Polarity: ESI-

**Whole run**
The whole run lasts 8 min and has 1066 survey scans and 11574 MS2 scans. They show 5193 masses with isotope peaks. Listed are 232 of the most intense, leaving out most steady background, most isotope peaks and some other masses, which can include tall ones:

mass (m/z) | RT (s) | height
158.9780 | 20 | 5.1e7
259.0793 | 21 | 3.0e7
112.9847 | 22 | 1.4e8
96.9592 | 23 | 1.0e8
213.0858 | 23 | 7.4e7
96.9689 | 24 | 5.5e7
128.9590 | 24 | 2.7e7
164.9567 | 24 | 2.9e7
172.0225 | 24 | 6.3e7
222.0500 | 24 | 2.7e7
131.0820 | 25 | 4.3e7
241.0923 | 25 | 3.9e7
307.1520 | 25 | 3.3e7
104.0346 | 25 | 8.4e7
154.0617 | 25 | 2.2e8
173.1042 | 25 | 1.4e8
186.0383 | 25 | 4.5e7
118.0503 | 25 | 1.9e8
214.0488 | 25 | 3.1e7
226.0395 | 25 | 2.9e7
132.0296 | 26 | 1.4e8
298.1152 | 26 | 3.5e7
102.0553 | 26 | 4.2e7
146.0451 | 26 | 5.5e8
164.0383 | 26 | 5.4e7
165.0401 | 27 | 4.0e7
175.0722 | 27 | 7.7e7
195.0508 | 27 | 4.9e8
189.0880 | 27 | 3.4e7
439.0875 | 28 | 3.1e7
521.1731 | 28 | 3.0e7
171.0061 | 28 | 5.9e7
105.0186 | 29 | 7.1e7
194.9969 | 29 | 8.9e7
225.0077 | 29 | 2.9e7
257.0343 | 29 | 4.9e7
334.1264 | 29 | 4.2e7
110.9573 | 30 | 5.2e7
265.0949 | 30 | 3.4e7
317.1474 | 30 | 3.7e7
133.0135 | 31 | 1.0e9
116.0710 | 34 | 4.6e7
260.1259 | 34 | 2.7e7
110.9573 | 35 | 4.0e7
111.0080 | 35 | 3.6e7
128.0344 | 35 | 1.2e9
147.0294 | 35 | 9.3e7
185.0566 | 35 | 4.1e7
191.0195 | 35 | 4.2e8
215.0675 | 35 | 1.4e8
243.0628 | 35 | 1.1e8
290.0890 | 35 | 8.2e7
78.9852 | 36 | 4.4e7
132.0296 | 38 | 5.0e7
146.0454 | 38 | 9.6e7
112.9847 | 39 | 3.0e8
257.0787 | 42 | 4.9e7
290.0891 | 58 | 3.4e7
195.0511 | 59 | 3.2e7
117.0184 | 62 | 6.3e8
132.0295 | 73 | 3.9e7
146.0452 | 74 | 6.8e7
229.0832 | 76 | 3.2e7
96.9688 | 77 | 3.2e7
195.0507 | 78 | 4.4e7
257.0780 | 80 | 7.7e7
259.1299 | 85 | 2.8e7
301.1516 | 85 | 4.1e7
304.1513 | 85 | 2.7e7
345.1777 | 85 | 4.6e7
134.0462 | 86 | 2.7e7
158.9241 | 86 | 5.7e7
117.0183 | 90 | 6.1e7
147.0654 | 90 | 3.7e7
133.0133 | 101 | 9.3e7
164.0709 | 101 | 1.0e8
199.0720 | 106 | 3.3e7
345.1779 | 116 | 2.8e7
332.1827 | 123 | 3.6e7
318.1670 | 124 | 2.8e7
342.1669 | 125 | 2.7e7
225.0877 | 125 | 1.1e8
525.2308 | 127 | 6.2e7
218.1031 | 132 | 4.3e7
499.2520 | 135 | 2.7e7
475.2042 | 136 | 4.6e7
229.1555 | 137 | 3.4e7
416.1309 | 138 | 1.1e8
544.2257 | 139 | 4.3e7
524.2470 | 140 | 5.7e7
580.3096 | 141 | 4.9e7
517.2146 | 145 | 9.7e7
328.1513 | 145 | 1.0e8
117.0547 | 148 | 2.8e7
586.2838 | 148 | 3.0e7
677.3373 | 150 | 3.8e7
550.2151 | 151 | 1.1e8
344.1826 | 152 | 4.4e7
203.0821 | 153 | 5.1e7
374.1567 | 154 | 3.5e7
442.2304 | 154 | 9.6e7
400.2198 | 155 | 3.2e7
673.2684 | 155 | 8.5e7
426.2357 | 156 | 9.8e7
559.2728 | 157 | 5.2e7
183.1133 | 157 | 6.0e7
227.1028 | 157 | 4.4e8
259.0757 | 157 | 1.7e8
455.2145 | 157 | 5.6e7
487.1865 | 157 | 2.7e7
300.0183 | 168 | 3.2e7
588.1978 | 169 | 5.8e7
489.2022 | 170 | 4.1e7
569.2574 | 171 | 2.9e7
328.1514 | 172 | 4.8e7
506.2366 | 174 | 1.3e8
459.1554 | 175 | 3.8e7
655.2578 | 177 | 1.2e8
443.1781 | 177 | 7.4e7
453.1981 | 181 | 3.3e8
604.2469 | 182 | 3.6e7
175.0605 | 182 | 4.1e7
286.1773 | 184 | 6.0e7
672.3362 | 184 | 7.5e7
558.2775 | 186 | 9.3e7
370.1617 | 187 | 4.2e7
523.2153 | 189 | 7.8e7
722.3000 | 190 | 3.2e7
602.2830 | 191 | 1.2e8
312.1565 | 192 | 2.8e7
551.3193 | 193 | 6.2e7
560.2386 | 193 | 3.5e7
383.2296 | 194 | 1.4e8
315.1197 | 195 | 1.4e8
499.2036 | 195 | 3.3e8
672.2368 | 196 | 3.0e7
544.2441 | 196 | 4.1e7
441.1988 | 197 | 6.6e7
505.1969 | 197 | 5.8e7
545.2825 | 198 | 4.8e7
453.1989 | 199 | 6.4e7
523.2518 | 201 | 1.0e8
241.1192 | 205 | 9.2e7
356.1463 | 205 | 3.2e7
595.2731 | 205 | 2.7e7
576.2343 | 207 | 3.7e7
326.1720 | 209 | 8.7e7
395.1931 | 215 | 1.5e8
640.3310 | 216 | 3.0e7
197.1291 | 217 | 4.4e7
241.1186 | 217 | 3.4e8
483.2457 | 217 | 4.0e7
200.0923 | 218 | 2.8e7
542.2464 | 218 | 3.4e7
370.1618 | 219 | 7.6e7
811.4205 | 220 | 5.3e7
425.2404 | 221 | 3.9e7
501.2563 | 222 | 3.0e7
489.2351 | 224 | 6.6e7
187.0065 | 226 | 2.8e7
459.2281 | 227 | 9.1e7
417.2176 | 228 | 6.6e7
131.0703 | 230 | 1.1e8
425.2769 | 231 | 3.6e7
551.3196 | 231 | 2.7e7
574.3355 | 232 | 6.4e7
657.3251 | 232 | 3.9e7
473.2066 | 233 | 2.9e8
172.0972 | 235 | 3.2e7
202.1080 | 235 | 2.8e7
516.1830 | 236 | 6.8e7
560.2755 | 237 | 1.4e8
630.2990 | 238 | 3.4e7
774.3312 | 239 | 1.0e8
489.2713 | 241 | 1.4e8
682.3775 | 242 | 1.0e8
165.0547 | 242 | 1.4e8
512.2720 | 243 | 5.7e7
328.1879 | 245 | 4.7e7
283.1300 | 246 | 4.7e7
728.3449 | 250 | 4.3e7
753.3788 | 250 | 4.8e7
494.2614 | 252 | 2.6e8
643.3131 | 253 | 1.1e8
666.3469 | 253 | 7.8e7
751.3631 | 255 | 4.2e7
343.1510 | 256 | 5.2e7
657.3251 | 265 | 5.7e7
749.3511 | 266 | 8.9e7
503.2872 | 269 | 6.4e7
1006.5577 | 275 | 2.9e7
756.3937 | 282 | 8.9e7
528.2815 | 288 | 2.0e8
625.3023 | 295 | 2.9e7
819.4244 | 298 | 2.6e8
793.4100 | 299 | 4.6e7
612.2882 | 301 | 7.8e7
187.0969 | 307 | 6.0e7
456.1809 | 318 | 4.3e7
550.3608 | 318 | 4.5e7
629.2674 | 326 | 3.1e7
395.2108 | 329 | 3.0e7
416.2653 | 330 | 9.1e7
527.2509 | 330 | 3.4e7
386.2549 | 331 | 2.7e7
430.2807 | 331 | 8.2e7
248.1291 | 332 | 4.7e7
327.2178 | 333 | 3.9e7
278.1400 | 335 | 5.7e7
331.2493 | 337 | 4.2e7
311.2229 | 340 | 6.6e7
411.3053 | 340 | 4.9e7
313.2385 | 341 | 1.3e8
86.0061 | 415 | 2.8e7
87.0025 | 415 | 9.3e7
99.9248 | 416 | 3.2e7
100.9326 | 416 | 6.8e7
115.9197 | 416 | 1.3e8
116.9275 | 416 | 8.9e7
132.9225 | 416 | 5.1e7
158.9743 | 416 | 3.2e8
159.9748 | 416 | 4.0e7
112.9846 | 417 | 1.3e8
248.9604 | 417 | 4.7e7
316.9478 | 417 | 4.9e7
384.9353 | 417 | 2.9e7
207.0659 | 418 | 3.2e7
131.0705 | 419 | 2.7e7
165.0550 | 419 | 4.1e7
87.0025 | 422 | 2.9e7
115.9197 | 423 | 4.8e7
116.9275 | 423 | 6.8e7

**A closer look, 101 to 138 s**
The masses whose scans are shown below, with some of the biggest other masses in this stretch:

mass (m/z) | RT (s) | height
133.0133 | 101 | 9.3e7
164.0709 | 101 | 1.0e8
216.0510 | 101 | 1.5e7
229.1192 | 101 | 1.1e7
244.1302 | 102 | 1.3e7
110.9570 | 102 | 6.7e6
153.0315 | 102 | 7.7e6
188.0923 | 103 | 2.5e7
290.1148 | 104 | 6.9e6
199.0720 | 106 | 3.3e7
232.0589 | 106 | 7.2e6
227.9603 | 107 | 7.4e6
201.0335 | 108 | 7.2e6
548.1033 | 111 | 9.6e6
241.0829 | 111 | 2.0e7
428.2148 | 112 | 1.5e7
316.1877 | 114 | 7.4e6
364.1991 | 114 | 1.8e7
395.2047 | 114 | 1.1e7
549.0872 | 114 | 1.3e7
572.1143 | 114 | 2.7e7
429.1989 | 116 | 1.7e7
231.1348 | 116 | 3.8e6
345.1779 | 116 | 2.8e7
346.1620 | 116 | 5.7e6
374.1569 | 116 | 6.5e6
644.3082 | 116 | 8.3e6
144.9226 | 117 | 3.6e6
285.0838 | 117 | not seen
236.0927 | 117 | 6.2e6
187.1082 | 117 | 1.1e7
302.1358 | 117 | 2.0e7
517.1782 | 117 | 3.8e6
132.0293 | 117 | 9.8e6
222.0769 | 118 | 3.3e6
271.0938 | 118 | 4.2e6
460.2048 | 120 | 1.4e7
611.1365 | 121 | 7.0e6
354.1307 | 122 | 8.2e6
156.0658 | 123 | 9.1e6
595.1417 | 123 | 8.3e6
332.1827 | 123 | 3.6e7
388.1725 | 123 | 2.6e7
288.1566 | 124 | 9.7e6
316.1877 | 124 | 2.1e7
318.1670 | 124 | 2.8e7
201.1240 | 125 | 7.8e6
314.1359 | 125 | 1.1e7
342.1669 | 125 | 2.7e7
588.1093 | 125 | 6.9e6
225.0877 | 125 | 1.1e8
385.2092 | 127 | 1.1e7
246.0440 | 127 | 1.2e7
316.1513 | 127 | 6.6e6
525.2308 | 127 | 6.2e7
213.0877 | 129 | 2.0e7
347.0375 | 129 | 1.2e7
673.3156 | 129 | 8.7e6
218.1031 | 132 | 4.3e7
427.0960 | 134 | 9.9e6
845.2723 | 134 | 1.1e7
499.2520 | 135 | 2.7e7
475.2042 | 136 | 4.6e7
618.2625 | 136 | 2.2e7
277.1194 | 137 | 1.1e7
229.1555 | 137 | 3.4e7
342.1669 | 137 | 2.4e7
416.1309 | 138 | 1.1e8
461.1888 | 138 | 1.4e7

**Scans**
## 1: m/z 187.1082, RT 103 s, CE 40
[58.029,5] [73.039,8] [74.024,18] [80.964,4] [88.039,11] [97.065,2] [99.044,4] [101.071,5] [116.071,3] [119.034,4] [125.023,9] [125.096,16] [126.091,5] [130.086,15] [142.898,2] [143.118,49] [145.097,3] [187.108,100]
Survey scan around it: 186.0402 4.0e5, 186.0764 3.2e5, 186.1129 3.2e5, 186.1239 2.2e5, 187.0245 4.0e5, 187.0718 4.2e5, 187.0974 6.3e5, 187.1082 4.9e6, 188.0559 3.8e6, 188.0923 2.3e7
The ion is C8H15N2O3-. Likely class: Carboxylic acids and derivatives. Possibly formed in the source.
Peak assignments: 187.108: C8H15N2O3- precursor; 145.097: C6H13N2O2- (C2H2O lost); 143.118: C7H15N2O- (CO2 lost); 130.086: C6H12NO2- (C2H3NO lost); 126.091: C7H12NO- (CH3NO2 lost); 116.071: C5H10NO2- (C3H5NO lost); 101.071: C4H9N2O- (C4H6O2 lost); 99.044: C5H7O2- (C3H8N2O lost); 97.065: C6H9O- (C2H6N2O2 lost); 88.039: C3H6NO2- (C5H9NO lost); 74.024: C2H4NO2- (C6H11NO lost); 73.039: C2H5N2O- (C6H10O2 lost); 58.029: C2H4NO- (C6H11NO2 lost)

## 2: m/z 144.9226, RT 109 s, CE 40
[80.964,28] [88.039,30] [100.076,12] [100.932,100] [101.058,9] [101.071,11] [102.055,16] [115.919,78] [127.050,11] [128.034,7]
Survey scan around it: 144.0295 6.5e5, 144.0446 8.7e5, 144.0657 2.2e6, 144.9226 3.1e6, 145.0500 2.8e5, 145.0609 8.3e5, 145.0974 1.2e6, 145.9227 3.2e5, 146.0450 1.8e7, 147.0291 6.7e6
Reads as inorganic or metal-containing ion.

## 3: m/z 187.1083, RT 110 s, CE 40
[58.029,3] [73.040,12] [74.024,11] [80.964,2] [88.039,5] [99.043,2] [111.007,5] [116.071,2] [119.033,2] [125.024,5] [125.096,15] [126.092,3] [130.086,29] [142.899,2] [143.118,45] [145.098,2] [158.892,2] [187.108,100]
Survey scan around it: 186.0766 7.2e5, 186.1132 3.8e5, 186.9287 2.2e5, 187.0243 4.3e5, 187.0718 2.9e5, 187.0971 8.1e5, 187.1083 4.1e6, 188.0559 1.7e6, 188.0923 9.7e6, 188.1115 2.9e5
The ion is C8H15N2O3-. Likely class: Carboxylic acids and derivatives. Possibly formed in the source.
Peak assignments: 187.108: C8H15N2O3- precursor; 145.098: C6H13N2O2- (C2H2O lost); 143.118: C7H15N2O- (CO2 lost); 130.086: C6H12NO2- (C2H3NO lost); 126.092: C7H12NO- (CH3NO2 lost); 116.071: C5H10NO2- (C3H5NO lost); 99.043: C5H7O2- (C3H8N2O lost); 88.039: C3H6NO2- (C5H9NO lost); 74.024: C2H4NO2- (C6H11NO lost); 73.040: C2H5N2O- (C6H10O2 lost); 58.029: C2H4NO- (C6H11NO2 lost)

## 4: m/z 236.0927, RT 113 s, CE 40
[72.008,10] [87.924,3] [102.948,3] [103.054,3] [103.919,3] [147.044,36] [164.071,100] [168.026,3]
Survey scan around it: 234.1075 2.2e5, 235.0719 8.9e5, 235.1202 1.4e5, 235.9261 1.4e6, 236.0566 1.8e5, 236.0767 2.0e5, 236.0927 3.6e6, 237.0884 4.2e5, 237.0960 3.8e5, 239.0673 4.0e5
The ion is C12H14NO4-. Likely class: Carboxylic acids and derivatives.
Peak assignments: 164.071: C9H10NO2- (C3H4O2 lost); 147.044: C9H7O2- (C3H7NO2 lost); 72.008: C2H2NO2- (C10H12O2 lost)

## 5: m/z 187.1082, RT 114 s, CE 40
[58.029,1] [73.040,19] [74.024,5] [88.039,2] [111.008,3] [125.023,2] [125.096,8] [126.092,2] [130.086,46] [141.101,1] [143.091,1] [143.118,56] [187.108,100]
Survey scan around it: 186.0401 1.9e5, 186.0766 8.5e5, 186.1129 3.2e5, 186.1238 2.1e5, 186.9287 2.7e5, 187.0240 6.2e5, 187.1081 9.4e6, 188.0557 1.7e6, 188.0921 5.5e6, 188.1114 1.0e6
The ion is C8H15N2O3-. Likely class: Carboxylic acids and derivatives.
Peak assignments: 187.108: C8H15N2O3- precursor; 143.118: C7H15N2O- (CO2 lost); 130.086: C6H12NO2- (C2H3NO lost); 74.024: C2H4NO2- (C6H11NO lost); 73.040: C2H5N2O- (C6H10O2 lost)

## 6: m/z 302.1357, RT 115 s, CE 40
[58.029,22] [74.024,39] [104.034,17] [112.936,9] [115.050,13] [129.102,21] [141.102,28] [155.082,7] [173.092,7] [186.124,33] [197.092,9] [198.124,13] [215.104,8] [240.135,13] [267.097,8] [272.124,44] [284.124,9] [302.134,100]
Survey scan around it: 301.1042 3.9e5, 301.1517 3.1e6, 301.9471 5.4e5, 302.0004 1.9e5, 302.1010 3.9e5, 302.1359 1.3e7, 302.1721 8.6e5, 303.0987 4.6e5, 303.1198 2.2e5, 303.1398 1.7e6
C12H20N3O6-; most likely C12H21N3O6 as [M-H]-. No structure assigned.
Peak assignments: 302.134: C12H20N3O6- precursor; 284.124: C12H18N3O5- (H2O lost); 272.124: C11H18N3O5- (CH2O lost); 267.097: C12H15N2O5- (H2O + NH3 lost); 240.135: C11H18N3O3- (CH2O3 lost); 197.092: C9H13N2O3- (C3H7NO3 lost); 186.124: C8H16N3O2- (C4H4O4 lost); 173.092: C7H13N2O3- (C5H7NO3 lost); 155.082: C7H11N2O2- (C5H9NO4 lost); 141.102: C7H13N2O- (C5H7NO5 lost); 129.102: C6H13N2O- (C6H7NO5 lost); 115.050: C4H7N2O2- (C8H13NO4 lost); 104.034: C3H6NO3- (C9H14N2O3 lost); 74.024: C2H4NO2-; 58.029: C2H4NO-

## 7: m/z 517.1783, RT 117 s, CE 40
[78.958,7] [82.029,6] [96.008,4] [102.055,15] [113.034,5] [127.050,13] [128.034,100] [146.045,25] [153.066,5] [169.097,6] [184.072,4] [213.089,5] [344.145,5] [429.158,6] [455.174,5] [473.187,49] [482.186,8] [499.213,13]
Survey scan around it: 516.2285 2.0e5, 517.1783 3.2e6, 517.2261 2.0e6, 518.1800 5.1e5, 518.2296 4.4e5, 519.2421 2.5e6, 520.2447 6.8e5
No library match. Ranked ion formulas (unconfirmed): C20H29N4O12-, score 0.27. Precursor loses CO2 to 473.187. Low-mass fragments fit 128.034 C5H6NO3-, 102.055 C4H8NO2-.

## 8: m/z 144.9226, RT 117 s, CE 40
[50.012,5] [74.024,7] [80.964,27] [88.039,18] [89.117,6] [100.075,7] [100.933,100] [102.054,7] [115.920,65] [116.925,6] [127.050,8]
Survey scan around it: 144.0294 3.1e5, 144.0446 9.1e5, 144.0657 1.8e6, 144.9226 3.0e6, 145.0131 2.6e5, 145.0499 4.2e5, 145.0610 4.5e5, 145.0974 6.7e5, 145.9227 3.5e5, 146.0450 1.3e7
Reads as inorganic or metal-containing ion.

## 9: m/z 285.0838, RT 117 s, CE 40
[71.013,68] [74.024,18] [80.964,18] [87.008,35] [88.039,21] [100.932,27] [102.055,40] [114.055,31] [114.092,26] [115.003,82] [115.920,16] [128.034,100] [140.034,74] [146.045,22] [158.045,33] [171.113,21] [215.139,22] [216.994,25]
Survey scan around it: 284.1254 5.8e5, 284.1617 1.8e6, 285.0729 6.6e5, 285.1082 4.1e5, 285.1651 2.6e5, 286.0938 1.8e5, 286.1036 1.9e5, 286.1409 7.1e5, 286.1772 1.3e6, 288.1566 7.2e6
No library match. Ranked ion formulas (unconfirmed): C10H13N4O6-, score 0.26. Low-mass fragments fit 140.034 C6H6NO3-, 128.034 C5H6NO3-, 115.003 C4H3O4-, 114.055 C5H8NO2-, 102.055 C4H8NO2-, 88.039 C3H6NO2-, 87.008 C3H3O3-, 74.024 C2H4NO2-, 71.013 C3H3O2-.

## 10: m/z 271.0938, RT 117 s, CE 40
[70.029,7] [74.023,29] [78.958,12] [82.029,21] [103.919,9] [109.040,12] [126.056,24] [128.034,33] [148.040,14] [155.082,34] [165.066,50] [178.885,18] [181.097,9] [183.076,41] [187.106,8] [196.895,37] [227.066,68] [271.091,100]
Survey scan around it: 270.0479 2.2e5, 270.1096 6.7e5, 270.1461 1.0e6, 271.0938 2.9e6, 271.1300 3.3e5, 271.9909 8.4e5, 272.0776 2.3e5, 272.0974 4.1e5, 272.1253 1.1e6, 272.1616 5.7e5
The ion is C11H15N2O6-. Another ion of the same compound would help confirm this.
Peak assignments: 271.091: C11H15N2O6- precursor; 227.066: C9H11N2O5- (C2H4O lost); 187.106: C8H15N2O3- (C3O3 lost); 183.076: C8H11N2O3- (C3H4O3 lost); 181.097: C9H13N2O2- (C2H2O4 lost); 165.066: C8H9N2O2- (C3H6O4 lost); 155.082: C7H11N2O2- (C4H4O4 lost); 148.040: C8H6NO2- (C3H9NO4 lost); 128.034: C5H6NO3- (C6H9NO3 lost); 126.056: C6H8NO2- (C5H7NO4 lost); 109.040: C5H5N2O- (C6H10O5 lost); 82.029: C4H4NO- (C7H11NO5 lost); 74.023: C2H4NO2- (C9H11NO4 lost); 70.029: C3H4NO-

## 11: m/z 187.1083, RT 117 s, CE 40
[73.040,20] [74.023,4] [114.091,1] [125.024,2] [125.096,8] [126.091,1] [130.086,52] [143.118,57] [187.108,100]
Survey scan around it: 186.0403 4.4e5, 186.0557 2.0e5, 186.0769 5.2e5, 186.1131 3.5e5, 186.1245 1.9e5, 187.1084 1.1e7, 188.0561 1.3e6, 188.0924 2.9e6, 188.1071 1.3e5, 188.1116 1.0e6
The ion is C8H15N2O3-.
Peak assignments: 187.108: C8H15N2O3- precursor; 143.118: C7H15N2O- (CO2 lost); 130.086: C6H12NO2- (C2H3NO lost); 74.023: C2H4NO2- (C6H11NO lost); 73.040: C2H5N2O- (C6H10O2 lost)

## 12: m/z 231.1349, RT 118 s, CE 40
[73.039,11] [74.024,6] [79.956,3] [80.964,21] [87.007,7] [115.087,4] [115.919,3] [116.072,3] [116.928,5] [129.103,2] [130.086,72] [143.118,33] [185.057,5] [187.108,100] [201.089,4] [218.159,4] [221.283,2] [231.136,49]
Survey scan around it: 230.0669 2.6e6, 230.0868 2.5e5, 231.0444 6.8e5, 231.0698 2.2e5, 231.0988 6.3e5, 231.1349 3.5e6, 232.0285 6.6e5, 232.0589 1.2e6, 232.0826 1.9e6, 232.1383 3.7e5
C10H19N2O4-; most likely C10H20N2O4 as [M-H]-. No structure assigned. Likely class: Carboxylic acids and derivatives.
Peak assignments: 187.108: C8H15N2O3- (C2H4O lost); 143.118: C7H15N2O- (C3H4O3 lost); 130.086: C6H12NO2- (C4H7NO2 lost); 87.007: C3H3O3- (C7H16N2O lost); 74.024: C2H4NO2- (C8H15NO2 lost); 73.039: C2H5N2O- (C8H14O3 lost)

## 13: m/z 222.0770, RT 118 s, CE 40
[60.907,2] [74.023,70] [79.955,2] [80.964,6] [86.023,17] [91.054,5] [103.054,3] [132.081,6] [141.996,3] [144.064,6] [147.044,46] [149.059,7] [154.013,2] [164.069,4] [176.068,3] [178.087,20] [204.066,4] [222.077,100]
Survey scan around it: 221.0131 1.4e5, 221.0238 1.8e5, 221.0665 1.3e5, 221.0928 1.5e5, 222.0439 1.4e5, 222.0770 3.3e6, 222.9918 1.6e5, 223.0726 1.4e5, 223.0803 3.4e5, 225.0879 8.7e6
The ion is C11H12NO4-. Likely class: Carboxylic acids and derivatives.
Peak assignments: 222.077: C11H12NO4- precursor; 204.066: C11H10NO3- (H2O lost); 178.087: C10H12NO2- (CO2 lost); 149.059: C9H9O2- (C2H3NO2 lost); 147.044: C9H7O2- (C2H5NO2 lost); 132.081: C9H10N- (C2H2O4 lost); 103.054: C8H7- (C3H5NO4 lost); 91.054: C7H7- (C4H5NO4 lost); 86.023: C3H4NO2- (C8H8O2 lost); 74.023: C2H4NO2- (C9H8O2 lost)

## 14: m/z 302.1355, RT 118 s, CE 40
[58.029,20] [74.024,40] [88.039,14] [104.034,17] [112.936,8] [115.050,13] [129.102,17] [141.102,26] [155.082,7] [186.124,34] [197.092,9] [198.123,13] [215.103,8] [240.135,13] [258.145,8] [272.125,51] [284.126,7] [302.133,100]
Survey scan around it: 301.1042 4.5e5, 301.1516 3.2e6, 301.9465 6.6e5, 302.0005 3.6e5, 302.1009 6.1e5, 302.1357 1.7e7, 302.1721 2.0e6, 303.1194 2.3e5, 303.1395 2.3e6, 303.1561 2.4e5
C12H20N3O6-; most likely C12H21N3O6 as [M-H]-. No structure assigned.
Peak assignments: 302.133: C12H20N3O6- precursor; 272.125: C11H18N3O5- (CH2O lost); 258.145: C11H20N3O4- (CO2 lost); 240.135: C11H18N3O3- (CH2O3 lost); 215.103: C9H15N2O4- (C3H5NO2 lost); 198.123: C9H16N3O2- (C3H4O4 lost); 197.092: C9H13N2O3- (C3H7NO3 lost); 186.124: C8H16N3O2- (C4H4O4 lost); 155.082: C7H11N2O2- (C5H9NO4 lost); 141.102: C7H13N2O- (C5H7NO5 lost); 129.102: C6H13N2O- (C6H7NO5 lost); 115.050: C4H7N2O2- (C8H13NO4 lost); 104.034: C3H6NO3- (C9H14N2O3 lost); 88.039: C3H6NO2-; 74.024: C2H4NO2-; 58.029: C2H4NO-

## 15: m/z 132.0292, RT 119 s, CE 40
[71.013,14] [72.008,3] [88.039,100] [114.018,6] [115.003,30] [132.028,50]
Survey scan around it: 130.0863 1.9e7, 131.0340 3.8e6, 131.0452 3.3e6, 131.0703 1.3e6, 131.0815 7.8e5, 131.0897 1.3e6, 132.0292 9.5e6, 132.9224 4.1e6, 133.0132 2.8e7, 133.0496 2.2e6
The ion is C4H6NO4-. Likely class: Carboxylic acids and derivatives.
Peak assignments: 132.028: C4H6NO4- precursor; 115.003: C4H3O4- (NH3 lost); 114.018: C4H4NO3- (H2O lost); 88.039: C3H6NO2- (CO2 lost); 71.013: C3H3O2- (CH3NO2 lost)

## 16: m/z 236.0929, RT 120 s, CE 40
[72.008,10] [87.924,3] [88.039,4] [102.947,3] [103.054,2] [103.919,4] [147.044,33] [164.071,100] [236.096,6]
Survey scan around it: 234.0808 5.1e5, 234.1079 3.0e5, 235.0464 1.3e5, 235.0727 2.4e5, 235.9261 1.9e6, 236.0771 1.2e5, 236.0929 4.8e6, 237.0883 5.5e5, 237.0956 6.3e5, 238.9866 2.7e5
The ion is C12H14NO4-. Likely class: Carboxylic acids and derivatives.
Peak assignments: 164.071: C9H10NO2- (C3H4O2 lost); 147.044: C9H7O2- (C3H7NO2 lost); 88.039: C3H6NO2- (C9H8O2 lost); 72.008: C2H2NO2- (C10H12O2 lost)

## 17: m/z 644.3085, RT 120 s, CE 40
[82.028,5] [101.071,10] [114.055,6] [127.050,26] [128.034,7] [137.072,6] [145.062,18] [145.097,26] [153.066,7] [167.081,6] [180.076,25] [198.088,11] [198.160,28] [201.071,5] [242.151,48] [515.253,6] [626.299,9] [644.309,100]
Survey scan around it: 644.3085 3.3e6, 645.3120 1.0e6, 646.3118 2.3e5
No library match. Ranked ion formulas (unconfirmed): C35H42N5O7-, score 0.14. Low-mass fragments fit 128.034 C5H6NO3-, 114.055 C5H8NO2-, 101.071 C4H9N2O-.

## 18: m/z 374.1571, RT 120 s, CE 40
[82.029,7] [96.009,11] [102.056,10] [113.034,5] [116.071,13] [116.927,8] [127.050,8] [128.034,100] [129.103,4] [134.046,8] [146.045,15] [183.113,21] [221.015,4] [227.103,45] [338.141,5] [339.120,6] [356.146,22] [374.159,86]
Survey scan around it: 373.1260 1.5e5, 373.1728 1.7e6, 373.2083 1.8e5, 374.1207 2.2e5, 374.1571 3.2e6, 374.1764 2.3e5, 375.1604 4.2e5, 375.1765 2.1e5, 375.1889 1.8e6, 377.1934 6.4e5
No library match. Ranked ion formulas (unconfirmed): C15H24N3O8-, score 0.60. If C15H24N3O8-: fragment formulas: 356.146 C15H22N3O7-, 227.103 C10H15N2O4-, 183.113 C9H15N2O2-, 146.045 C5H8NO4-, 129.103 C6H13N2O-, 128.034 C5H6NO3-, 127.050 C5H7N2O2-, 116.071 C5H10NO2-, 113.034 C4H5N2O2-, 102.056 C4H8NO2-, 96.009 C4H2NO2-, 82.029 C4H4NO-. Precursor loses H2O to 356.146.

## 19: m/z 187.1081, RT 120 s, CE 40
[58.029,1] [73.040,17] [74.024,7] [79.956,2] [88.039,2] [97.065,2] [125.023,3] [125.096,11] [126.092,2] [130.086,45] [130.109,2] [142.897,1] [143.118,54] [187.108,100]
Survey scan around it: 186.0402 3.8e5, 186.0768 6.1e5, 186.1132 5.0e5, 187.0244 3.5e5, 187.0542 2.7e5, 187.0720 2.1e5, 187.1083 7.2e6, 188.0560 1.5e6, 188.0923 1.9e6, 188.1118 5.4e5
The ion is C8H15N2O3-.
Peak assignments: 187.108: C8H15N2O3- precursor; 143.118: C7H15N2O- (CO2 lost); 130.086: C6H12NO2- (C2H3NO lost); 88.039: C3H6NO2- (C5H9NO lost); 74.024: C2H4NO2- (C6H11NO lost); 73.040: C2H5N2O- (C6H10O2 lost)

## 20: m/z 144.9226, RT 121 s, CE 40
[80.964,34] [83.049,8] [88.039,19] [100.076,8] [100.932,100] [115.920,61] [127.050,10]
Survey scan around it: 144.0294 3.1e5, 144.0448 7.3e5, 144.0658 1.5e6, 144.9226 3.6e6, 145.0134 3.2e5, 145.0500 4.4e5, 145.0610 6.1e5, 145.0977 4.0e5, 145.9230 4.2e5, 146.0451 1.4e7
Reads as inorganic or metal-containing ion.

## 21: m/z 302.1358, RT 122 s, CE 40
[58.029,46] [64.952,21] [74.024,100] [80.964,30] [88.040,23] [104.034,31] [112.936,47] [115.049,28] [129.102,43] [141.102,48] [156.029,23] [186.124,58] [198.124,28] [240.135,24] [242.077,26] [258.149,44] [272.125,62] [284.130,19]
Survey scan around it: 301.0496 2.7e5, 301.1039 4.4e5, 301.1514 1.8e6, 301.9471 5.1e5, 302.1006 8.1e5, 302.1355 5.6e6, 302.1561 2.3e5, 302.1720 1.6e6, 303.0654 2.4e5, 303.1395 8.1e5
C12H20N3O6-; most likely C12H21N3O6 as [M-H]-. No structure assigned.
Peak assignments: 272.125: C11H18N3O5- (CH2O lost); 240.135: C11H18N3O3- (CH2O3 lost); 198.124: C9H16N3O2- (C3H4O4 lost); 186.124: C8H16N3O2- (C4H4O4 lost); 156.029: C6H6NO4- (C6H14N2O2 lost); 141.102: C7H13N2O- (C5H7NO5 lost); 129.102: C6H13N2O- (C6H7NO5 lost); 115.049: C4H7N2O2- (C8H13NO4 lost); 104.034: C3H6NO3- (C9H14N2O3 lost); 88.040: C3H6NO2-; 74.024: C2H4NO2-; 58.029: C2H4NO-

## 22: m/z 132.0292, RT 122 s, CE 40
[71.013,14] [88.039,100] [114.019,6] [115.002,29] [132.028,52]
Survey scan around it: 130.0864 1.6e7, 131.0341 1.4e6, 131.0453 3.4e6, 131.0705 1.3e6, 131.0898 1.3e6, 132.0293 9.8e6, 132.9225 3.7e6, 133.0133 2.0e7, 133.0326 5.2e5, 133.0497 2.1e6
The ion is C4H6NO4-. Likely class: Carboxylic acids and derivatives.
Peak assignments: 132.028: C4H6NO4- precursor; 115.002: C4H3O4- (NH3 lost); 114.019: C4H4NO3- (H2O lost); 88.039: C3H6NO2- (CO2 lost); 71.013: C3H3O2- (CH3NO2 lost)

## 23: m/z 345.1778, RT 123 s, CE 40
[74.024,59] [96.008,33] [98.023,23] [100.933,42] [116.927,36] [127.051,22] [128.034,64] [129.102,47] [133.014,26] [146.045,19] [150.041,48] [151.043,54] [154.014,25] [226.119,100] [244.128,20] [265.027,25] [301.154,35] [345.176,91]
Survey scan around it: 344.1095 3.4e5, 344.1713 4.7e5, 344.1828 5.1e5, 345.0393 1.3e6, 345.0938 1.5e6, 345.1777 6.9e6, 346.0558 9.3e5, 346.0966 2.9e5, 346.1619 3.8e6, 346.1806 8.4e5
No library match. Formula: undetermined. Low-mass fragments fit 154.014 C6H4NO4-, 128.034 C5H6NO3-, 96.008 C4H2NO2-, 74.024 C2H4NO2-.

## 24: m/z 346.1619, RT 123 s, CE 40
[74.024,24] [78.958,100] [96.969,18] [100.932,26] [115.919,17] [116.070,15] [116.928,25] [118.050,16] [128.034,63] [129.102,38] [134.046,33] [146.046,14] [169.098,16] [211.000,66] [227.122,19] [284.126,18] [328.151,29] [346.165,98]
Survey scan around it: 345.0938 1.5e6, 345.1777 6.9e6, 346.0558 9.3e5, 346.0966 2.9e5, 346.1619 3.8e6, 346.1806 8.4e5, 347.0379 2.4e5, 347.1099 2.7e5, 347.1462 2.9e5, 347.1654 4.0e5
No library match. Ranked ion formulas (unconfirmed): C12H29NO8P-, score 0.20. Precursor loses H2O to 328.151. Low-mass fragments fit 128.034 C5H6NO3-, 118.050 C4H8NO3-, 116.070 C5H10NO2-, 74.024 C2H4NO2-.

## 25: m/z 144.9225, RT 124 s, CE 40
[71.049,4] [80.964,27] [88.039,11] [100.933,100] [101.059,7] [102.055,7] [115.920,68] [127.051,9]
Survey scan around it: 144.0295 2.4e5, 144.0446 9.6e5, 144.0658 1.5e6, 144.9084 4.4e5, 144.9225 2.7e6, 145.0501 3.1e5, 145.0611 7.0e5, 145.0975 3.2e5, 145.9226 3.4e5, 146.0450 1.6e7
Reads as inorganic or metal-containing ion.

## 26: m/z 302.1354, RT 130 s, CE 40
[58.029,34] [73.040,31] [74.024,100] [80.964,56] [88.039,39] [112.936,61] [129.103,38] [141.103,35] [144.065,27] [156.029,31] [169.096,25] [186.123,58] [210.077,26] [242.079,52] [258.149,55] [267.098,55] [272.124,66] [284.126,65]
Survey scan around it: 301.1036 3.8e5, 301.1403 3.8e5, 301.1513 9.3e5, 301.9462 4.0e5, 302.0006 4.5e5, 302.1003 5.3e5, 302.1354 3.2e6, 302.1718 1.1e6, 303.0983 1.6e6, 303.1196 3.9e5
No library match. Formula: undetermined. Precursor loses CH2O to 272.124, H2O + NH3 to 267.098. Low-mass fragments fit 144.065 C6H10NO3-, 141.103 C7H13N2O-, 88.039 C3H6NO2-, 74.024 C2H4NO2-, 73.040 C2H5N2O-, 58.029 C2H4NO-.

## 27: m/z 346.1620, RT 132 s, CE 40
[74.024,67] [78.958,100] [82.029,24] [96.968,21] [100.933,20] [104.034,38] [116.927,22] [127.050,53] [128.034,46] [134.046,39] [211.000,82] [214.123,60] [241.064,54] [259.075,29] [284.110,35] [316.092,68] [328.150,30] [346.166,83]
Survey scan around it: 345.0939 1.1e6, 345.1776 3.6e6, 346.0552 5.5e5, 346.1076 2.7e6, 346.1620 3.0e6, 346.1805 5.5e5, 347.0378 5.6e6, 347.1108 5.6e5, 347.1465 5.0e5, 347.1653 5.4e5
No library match. Formula: undetermined. Low-mass fragments fit 128.034 C5H6NO3-, 104.034 C3H6NO3-, 74.024 C2H4NO2-. The spectrum may be mixed.

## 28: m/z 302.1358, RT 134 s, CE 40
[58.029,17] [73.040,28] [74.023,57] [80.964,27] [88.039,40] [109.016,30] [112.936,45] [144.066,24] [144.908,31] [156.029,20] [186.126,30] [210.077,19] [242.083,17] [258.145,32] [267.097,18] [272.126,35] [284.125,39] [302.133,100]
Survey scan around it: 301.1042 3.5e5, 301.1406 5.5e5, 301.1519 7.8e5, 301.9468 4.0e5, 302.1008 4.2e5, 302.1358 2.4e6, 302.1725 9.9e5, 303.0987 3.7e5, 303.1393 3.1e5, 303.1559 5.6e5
Ion formula probably C12H20N3O6-.
Peak assignments: 302.133: C12H20N3O6- precursor; 284.125: C12H18N3O5- (H2O lost); 267.097: C12H15N2O5- (H2O + NH3 lost); 258.145: C11H20N3O4- (CO2 lost); 210.077: C10H12NO4- (C2H8N2O2 lost); 156.029: C6H6NO4- (C6H14N2O2 lost); 144.066: C6H10NO3- (C6H10N2O3 lost); 88.039: C3H6NO2-; 74.023: C2H4NO2-; 73.040: C2H5N2O-; 58.029: C2H4NO-

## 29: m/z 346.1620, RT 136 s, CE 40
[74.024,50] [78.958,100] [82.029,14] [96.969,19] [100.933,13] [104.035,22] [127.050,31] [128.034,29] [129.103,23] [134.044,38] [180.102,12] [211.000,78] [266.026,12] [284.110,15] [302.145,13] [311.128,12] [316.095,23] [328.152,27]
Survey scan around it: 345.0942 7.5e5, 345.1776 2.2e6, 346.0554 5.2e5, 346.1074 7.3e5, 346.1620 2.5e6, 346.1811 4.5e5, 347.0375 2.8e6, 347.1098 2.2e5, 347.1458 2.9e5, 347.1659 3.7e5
Ion formula probably C14H24N3O7-. The call may need more than this one scan.

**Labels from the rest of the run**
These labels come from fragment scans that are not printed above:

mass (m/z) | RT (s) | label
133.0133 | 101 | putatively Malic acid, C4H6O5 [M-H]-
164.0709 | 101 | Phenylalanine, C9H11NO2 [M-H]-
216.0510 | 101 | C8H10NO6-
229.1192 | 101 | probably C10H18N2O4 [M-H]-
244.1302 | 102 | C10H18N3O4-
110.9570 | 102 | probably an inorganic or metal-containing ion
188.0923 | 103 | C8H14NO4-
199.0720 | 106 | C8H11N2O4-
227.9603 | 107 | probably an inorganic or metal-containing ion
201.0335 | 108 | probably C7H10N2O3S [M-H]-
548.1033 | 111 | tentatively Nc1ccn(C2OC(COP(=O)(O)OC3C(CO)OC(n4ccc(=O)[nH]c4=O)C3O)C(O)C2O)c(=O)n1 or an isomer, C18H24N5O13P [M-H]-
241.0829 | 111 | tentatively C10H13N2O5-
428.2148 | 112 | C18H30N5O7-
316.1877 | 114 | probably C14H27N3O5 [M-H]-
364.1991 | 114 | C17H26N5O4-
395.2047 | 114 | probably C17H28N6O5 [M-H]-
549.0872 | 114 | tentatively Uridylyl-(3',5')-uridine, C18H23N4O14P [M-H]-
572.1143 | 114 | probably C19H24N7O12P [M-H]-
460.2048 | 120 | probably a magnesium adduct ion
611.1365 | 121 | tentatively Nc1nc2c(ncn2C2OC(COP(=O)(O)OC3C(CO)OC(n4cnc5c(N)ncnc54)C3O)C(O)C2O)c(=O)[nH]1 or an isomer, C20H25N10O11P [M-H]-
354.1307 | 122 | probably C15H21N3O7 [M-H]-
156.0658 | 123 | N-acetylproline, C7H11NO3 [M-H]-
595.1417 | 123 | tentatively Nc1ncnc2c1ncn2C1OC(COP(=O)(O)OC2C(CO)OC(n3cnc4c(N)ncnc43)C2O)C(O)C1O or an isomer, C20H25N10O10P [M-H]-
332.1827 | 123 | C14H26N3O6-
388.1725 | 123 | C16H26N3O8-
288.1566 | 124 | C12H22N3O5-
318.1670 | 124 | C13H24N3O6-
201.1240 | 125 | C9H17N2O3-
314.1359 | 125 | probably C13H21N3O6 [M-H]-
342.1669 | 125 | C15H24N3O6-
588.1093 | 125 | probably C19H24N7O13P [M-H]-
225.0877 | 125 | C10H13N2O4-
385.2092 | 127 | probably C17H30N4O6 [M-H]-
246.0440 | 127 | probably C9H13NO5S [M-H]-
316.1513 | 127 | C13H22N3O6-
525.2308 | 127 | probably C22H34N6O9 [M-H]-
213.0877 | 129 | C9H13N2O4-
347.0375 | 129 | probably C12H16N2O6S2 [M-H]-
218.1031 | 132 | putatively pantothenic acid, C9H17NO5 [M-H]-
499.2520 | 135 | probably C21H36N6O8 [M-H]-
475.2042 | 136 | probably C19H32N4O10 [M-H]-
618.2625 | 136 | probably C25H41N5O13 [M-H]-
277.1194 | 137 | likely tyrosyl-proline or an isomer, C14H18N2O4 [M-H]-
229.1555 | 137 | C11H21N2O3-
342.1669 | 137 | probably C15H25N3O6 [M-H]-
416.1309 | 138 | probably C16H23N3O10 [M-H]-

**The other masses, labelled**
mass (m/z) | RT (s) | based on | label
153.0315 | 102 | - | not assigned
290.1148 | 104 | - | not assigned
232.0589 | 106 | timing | probably [M-H+HCOONa]- of the molecule that gives 164.0709 (Phenylalanine)
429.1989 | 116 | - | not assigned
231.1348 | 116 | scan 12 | probably C10H20N2O4 [M-H]-
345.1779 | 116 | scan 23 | not assigned
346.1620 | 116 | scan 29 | tentatively C14H24N3O7-
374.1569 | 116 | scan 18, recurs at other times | not assigned (perhaps background, or a peak's tail)
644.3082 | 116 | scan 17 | not assigned
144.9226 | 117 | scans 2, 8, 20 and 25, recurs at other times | probably an inorganic or metal-containing ion (perhaps background, or a peak's tail)
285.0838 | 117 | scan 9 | not assigned
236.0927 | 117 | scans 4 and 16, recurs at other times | C12H14NO4- (perhaps background, or a peak's tail)
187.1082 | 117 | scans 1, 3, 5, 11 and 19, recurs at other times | C8H15N2O3- (perhaps background, or a peak's tail)
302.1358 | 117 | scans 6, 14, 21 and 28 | probably C12H21N3O6 [M-H]-
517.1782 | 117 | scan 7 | not assigned
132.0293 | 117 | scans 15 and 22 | C4H6NO4-
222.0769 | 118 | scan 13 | C11H12NO4-
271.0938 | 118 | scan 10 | probably C11H15N2O6-
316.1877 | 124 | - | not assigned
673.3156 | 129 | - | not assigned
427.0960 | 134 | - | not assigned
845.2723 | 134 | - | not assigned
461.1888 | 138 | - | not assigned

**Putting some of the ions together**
- At 101 s, 2 masses probably come from one molecule, Phenylalanine (C9H11NO2): 164.0709 [M-H]- and 232.0589 [M-H+HCOONa]-.